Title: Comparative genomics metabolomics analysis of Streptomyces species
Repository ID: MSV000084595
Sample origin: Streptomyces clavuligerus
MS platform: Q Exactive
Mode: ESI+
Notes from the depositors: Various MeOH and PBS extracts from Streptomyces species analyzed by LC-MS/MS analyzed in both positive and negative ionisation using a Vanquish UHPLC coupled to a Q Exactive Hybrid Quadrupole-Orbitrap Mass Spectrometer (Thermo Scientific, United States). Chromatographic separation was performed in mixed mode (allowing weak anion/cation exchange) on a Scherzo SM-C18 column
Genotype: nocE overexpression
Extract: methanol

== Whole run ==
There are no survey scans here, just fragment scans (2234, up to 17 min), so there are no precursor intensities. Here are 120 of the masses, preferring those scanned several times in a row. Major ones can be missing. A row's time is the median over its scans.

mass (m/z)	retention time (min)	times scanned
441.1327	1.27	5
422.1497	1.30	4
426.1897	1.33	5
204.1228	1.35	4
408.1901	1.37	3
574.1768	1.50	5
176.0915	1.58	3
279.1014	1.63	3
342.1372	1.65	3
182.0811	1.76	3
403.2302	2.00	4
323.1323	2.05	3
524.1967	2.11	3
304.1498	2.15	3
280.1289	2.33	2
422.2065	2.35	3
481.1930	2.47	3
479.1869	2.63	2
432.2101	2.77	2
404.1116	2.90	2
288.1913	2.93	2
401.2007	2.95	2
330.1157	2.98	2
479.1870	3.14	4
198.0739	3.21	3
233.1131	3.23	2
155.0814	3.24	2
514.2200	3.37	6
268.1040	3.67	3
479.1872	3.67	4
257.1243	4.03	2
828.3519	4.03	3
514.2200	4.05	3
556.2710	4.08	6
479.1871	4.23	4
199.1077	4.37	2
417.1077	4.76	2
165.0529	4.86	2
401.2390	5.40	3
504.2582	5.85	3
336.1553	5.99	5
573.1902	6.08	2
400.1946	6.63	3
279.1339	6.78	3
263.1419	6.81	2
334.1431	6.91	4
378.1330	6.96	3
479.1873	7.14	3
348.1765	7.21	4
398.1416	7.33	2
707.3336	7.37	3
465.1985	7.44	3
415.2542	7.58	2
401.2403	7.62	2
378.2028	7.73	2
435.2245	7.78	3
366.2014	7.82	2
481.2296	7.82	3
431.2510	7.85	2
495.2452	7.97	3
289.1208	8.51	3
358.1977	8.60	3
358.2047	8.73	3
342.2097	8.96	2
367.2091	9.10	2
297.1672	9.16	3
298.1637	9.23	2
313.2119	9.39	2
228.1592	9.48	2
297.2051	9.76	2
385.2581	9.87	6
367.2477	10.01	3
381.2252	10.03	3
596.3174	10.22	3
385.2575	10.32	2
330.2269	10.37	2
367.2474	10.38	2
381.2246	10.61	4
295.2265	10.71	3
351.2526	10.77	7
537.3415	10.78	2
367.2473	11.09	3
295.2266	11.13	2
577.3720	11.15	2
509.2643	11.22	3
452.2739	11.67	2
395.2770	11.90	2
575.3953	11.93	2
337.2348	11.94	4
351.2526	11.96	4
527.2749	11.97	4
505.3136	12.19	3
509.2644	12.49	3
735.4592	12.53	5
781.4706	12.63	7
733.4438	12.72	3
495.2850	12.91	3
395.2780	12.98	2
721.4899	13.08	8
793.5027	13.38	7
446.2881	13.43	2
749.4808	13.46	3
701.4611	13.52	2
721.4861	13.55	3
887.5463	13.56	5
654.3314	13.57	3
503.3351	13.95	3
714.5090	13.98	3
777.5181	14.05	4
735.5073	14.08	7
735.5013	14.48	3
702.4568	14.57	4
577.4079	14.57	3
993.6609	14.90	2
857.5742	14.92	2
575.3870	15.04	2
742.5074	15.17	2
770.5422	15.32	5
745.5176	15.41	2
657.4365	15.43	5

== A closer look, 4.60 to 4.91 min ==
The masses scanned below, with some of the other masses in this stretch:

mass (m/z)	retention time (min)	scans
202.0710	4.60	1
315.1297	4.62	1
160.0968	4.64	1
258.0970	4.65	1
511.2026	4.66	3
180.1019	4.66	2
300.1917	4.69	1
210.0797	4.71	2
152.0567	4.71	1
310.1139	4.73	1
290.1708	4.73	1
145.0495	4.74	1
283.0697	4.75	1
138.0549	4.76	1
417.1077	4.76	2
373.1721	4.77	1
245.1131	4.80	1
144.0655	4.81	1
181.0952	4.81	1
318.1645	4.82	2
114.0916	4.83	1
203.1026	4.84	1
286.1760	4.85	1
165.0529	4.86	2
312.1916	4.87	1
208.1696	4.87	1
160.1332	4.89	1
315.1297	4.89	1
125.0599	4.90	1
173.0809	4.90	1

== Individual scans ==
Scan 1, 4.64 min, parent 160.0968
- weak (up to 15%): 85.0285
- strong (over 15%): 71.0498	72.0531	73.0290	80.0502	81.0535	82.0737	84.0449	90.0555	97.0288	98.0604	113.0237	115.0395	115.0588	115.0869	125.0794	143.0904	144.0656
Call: Mass differences fit C2H7N to 115.0395. Peaks explained: 144.0656 C6H10NO3+, 97.0288 C5H5O2+, 90.0555 C3H8NO2+, 84.0449 C4H6NO+. C7H14NO3+; most likely C7H13NO3 as [M+H]+. No structure assigned.

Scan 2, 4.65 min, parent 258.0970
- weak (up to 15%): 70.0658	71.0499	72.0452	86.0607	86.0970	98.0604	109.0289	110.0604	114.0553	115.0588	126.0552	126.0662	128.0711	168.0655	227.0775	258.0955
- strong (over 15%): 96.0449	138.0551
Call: Assigned product ions: 138.0551 C7H8NO2+, 96.0449 C5H6NO+. Composition C11H16NO6+; not identified further.
Candidates for C11H17NO7 [M+H-H2O]+, with the chance of each:
C=CC(=O)N(C(C)=O)C1C(O)OC(CO)C(O)C1O 25%
CC(O)=NC1C2OCC(O2)C(O)C1OC(C)C(=O)O 3%
other 72%

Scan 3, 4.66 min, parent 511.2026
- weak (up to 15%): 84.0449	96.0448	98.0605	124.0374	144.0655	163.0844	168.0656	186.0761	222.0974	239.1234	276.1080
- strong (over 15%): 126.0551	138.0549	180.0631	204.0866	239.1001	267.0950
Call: Small ions: 168.0656 C8H10NO3+, 144.0655 C6H10NO3+, 138.0549 C7H8NO2+, 126.0551 C6H8NO2+, 84.0449 C4H6NO+.

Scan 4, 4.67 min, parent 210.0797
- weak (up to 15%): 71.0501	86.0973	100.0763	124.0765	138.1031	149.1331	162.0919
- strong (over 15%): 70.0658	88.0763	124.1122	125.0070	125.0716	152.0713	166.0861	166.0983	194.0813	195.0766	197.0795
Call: Best ion formula, uncertain: C7H16NO4S+. This scan alone may not settle the call. Some main peaks are unassigned, so the spectrum may be mixed.

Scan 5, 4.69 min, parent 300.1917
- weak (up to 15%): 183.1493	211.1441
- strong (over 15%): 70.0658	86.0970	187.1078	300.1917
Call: C14H26N3O4+; most likely C14H25N3O4 as [M+H]+. No structure assigned. Class: Carboxylic acids and derivatives.
Candidates for C14H25N3O4 [M+H]+, with the chance of each:
Ile-Pro-Ala, CCC(C)C(N)C(=O)N1CCCC1C(=O)NC(C)C(=O)O 16%
Leu-Pro-Ala, CC(C)CC(N)C(=O)N1CCCC1C(=O)NC(C)C(=O)O 11%
other 73%

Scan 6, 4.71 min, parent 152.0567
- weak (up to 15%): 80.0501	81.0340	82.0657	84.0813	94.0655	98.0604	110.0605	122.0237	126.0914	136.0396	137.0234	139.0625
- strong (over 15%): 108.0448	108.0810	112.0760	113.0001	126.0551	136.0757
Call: Best ion formula, uncertain: C5H6N5O+. This scan alone may not settle the call. Some main peaks are unassigned, so the spectrum may be mixed.

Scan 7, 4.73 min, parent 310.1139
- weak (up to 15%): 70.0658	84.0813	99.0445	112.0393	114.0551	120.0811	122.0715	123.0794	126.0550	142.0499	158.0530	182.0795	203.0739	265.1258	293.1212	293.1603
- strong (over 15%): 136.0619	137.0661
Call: Fragment formulas: 136.0619 C5H6N5+, 122.0715 C6H8N3+. Best ion formula, uncertain: C12H16N5O5+.
Candidates for C12H15N5O5 [M+H]+, with the chance of each:
CC(=O)OCC1OC(n2cnc3c(N)ncnc32)C(O)C1O 16%
CC(=O)Nc1ncnc2c1ncn2C1OC(CO)C(O)C1O 4%
other 80%

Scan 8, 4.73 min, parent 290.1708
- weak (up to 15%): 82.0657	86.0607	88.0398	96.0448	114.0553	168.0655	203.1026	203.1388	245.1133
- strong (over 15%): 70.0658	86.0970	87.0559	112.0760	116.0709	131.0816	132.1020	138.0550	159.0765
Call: Mass differences fit C2H7N to 245.1133. Fragment formulas: 131.0816 C5H11N2O2+, 70.0658 C4H8N+. Best ion formula, uncertain: C12H24N3O5+.

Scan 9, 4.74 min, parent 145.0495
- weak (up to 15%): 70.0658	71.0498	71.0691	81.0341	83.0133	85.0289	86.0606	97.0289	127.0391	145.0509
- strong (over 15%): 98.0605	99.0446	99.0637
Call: Mass differences fit H2O to 127.0391, CH2O2 to 99.0446. Assigned ions: 127.0391 C6H7O3+, 99.0446 C5H7O2+, 85.0289 C4H5O2+, 71.0498 C4H7O+. Best ion formula, uncertain: C6H9O4+. Some main peaks are unassigned, so the spectrum may be mixed.

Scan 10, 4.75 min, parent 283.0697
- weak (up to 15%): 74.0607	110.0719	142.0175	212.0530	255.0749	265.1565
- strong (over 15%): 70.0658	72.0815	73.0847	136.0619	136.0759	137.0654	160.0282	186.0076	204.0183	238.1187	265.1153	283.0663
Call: Mass differences fit CO to 255.0749. Small ions: 136.0759 C8H10NO+, 136.0619 C5H6N5+, 74.0607 C3H8NO+, 72.0815 C4H10N+, 70.0658 C4H8N+. Commonly read as 136.0759 (tyrosine immonium), 136.0619 (protonated adenine), 70.0658 (proline immonium), though other structures fit.

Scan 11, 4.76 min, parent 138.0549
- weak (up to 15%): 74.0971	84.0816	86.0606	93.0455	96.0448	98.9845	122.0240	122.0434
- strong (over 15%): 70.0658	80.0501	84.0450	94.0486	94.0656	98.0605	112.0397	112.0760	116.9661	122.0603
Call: Fragment formulas: 122.0240 C6H4NO2+, 112.0397 C5H6NO2+, 96.0448 C5H6NO+, 94.0656 C6H8N+, 84.0450 C4H6NO+, 80.0501 C5H6N+. Composition C7H8NO2+; not identified further.

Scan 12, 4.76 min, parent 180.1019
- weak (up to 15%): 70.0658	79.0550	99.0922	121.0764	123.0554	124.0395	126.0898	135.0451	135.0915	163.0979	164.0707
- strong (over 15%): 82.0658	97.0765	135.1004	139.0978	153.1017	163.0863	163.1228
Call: Assigned product ions: 82.0658 C5H8N+, 70.0658 C4H8N+. C10H14NO2+; most likely C10H13NO2 as [M+H]+. No structure assigned.

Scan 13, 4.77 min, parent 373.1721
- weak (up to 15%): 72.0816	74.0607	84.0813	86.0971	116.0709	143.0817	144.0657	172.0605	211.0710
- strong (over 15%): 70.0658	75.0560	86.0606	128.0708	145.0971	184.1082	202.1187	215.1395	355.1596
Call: Fragments: 202.1187 C8H16N3O3+, 86.0606 C4H8NO+. Best ion formula, uncertain: C15H25N4O7+.

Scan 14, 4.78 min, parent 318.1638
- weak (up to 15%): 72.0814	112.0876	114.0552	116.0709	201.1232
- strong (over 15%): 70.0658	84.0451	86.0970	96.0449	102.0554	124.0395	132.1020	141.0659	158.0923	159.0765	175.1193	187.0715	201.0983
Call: Small ions: 132.1020 C6H14NO2+, 102.0554 C4H8NO2+, 86.0970 C5H12N+, 84.0451 C4H6NO+, 70.0658 C4H8N+. Commonly read as 86.0970 (leucine or isoleucine immonium), 84.0451 (glutamate or glutamine fragment), 70.0658 (proline immonium), though other structures fit.

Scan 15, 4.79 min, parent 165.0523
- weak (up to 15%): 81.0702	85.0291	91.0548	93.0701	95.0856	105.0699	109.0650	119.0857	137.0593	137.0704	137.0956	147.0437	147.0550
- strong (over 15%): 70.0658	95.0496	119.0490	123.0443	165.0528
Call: Small ions: 123.0443 C7H7O2+, 109.0650 C7H9O+, 95.0496 C6H7O+, 85.0291 C4H5O2+, 81.0702 C6H9+.

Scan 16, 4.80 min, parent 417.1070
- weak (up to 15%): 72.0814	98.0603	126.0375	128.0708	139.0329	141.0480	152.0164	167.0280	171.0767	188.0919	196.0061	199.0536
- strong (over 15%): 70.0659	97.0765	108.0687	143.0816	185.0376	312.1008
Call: Fragments: 312.1008 C13H18N3O4S+, 185.0376 C7H9N2O2S+, 143.0816 C6H11N2O2+, 97.0765 C5H9N2+. [M+H]+ of C15H20N4O8S; a weak lead is O-Carbamoyl-deacetylcephalosporin C, NC(=O)OCC1=C(C(=O)O)N2C(=O)C(NC(=O)CCCC(N)C(=O)O)C2SC1 or something close to it.
Candidates for C15H20N4O8S [M+H]+, with the chance of each:
O-Carbamoyl-deacetylcephalosporin C, NC(=O)OCC1=C(C(=O)O)N2C(=O)C(NC(=O)CCCC(N)C(=O)O)C2SC1 43%
other 57%

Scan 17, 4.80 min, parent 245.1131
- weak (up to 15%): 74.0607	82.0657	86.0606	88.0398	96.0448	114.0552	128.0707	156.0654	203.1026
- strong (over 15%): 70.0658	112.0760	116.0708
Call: Assigned product ions: 116.0708 C5H10NO2+, 112.0760 C6H10NO+, 70.0658 C4H8N+. C10H17N2O5+; most likely C10H16N2O5 as [M+H]+. No structure assigned. Class: Carboxylic acids and derivatives.
Candidates for C10H16N2O5 [M+H]+, with the chance of each:
CC(=O)N1CCCC1C(=O)NC(CO)C(=O)O (in silico) 9%
Prolylglutamic acid, O=C(O)CCC(NC(=O)C1CCCN1)C(=O)O 3%
other 88%

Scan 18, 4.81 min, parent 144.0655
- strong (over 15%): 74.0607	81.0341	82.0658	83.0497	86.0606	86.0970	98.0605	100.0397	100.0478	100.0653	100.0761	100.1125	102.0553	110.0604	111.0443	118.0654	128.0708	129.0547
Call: Mass differences fit C2H2O to 102.0553, CO2 to 100.0761, CH2O2 to 98.0605. Assigned product ions: 100.0397 C4H6NO2+, 98.0605 C5H8NO+, 86.0606 C4H8NO+, 83.0497 C5H7O+, 81.0341 C5H5O+, 74.0607 C3H8NO+. Composition C6H10NO3+; not identified further.

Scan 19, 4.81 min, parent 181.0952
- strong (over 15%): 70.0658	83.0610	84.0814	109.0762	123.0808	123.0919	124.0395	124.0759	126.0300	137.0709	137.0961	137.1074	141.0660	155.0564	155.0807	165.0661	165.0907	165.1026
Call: Best ion formula, uncertain: C7H14N2NaO2+. Another ion of the same compound would help confirm this.

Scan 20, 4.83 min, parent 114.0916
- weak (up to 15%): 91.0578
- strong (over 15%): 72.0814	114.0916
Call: Composition C6H12NO+; not identified further.
Candidates for C6H11NO [M+H]+, with the chance of each:
N-cyclopropyl-N-methylacetamide, CC(=O)N(C)C1CC1 28%
1-(2,2-dimethylaziridin-1-yl)ethanone, CC(=O)N1CC1(C)C 8%
N-acetylpyrrolidine, CC(=O)N1CCCC1 5%
other 59%

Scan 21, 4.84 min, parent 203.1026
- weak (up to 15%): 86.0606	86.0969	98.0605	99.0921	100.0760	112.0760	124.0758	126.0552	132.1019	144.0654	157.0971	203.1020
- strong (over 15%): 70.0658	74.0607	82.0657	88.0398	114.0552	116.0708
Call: Assigned ions: 116.0708 C5H10NO2+, 88.0398 C3H6NO2+, 82.0657 C5H8N+. Composition C8H15N2O4+; not identified further.

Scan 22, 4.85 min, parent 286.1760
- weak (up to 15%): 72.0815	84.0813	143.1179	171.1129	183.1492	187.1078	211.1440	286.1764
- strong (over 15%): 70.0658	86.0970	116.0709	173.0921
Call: Assigned ions: 173.0921 C7H13N2O3+, 143.1179 C7H15N2O+, 116.0709 C5H10NO2+, 86.0970 C5H12N+, 72.0815 C4H10N+, 70.0658 C4H8N+. [M+H]+ of C13H23N3O4; a weak lead is Ile-Pro-Gly, CCC(C)C(N)C(=O)N1CCCC1C(=O)NCC(=O)O or something close to it. Class: Carboxylic acids and derivatives.

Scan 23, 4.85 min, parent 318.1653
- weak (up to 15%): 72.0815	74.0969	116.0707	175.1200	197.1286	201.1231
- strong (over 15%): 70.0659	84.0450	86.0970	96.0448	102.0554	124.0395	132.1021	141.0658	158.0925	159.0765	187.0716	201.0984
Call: Assigned ions: 141.0658 C6H9N2O2+, 86.0970 C5H12N+. C13H24N3O6+; most likely C13H23N3O6 as [M+H]+. No structure assigned.
Candidates for C13H23N3O6 [M+H]+, with the chance of each:
Glu-Gly-Ile, CCC(C)C(NC(=O)CNC(=O)C(N)CCC(=O)O)C(=O)O 9%
Glu-Gly-Leu, CC(C)CC(NC(=O)CNC(=O)C(N)CCC(=O)O)C(=O)O 4%
Gly-Glu-Ile, CCC(C)C(NC(=O)C(CCC(=O)O)NC(=O)CN)C(=O)O 4%
Gly-Glu-Leu, CC(C)CC(NC(=O)C(CCC(=O)O)NC(=O)CN)C(=O)O 3%
other 80%

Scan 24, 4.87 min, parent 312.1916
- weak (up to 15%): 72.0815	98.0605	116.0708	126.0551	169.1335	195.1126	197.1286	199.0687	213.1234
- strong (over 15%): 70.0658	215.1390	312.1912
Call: Fragments: 215.1390 C10H19N2O3+, 213.1234 C10H17N2O3+, 70.0658 C4H8N+. C15H26N3O4+; most likely C15H25N3O4 as [M+H]+. No structure assigned. Class: Polypeptides.
Candidates for C15H25N3O4 [M+H]+, with the chance of each:
Pro-Pro-Val, CC(C)C(NC(=O)C1CCCN1C(=O)C1CCCN1)C(=O)O 39%
Val-pro-pro, CC(C)C(N)C(=O)N1CCCC1C(=O)N1CCCC1C(=O)O 11%
Pro-Val-Pro, CC(C)C(NC(=O)C1CCCN1)C(=O)N1CCCC1C(=O)O 7%
other 43%

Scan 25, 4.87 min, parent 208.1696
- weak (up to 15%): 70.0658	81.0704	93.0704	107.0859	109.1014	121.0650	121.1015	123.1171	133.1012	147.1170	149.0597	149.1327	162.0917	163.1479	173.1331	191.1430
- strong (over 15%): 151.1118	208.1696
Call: Fragment formulas: 191.1430 C13H19O+, 151.1118 C10H15O+, 133.1012 C10H13+, 121.1015 C9H13+, 107.0859 C8H11+, 70.0658 C4H8N+. C13H22NO+; most likely C13H21NO as [M+H]+. No structure assigned.

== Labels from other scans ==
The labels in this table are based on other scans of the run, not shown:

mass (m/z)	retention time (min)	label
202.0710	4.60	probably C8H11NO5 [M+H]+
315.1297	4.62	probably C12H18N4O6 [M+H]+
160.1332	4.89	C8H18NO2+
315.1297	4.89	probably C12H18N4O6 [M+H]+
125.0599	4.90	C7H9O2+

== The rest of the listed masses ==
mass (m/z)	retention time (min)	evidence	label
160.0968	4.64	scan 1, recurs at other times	probably C7H13NO3 [M+H]+ (perhaps background, or a peak's tail)
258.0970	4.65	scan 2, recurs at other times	C11H16NO6+ (perhaps background, or a peak's tail)
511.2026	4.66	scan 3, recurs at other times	unknown (perhaps background, or a peak's tail)
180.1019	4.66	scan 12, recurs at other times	probably C10H13NO2 [M+H]+ (perhaps background, or a peak's tail)
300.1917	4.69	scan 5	probably C14H25N3O4 [M+H]+
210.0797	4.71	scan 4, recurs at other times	tentatively C7H16NO4S+ (the spectrum may be mixed) (perhaps background, or a peak's tail)
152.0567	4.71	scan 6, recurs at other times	tentatively C5H6N5O+ (the spectrum may be mixed) (perhaps background, or a peak's tail)
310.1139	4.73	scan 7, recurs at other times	tentatively C12H16N5O5+ (perhaps background, or a peak's tail)
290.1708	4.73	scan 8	tentatively C12H24N3O5+
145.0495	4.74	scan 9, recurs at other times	tentatively C6H9O4+ (the spectrum may be mixed) (perhaps background, or a peak's tail)
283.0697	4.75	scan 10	unknown
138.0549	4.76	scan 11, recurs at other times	C7H8NO2+ (perhaps background, or a peak's tail)
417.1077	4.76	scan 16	tentatively O-Carbamoyl-deacetylcephalosporin C or an isomer, C15H20N4O8S [M+H]+
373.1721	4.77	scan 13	tentatively C15H25N4O7+
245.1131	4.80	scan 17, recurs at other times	probably C10H16N2O5 [M+H]+ (perhaps background, or a peak's tail)
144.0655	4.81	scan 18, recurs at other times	probably C6H10NO3+ (perhaps background, or a peak's tail)
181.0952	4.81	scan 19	tentatively C7H14N2NaO2+
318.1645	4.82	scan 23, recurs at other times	probably C13H23N3O6 [M+H]+ (perhaps background, or a peak's tail)
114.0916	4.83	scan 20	C6H12NO+
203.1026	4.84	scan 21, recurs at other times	C8H15N2O4+ (perhaps background, or a peak's tail)
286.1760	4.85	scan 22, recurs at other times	tentatively Ile-Pro-Gly or an isomer, C13H23N3O4 [M+H]+ (perhaps background, or a peak's tail)
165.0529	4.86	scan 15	unknown
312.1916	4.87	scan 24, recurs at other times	probably C15H25N3O4 [M+H]+ (perhaps background, or a peak's tail)
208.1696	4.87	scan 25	probably C13H21NO [M+H]+
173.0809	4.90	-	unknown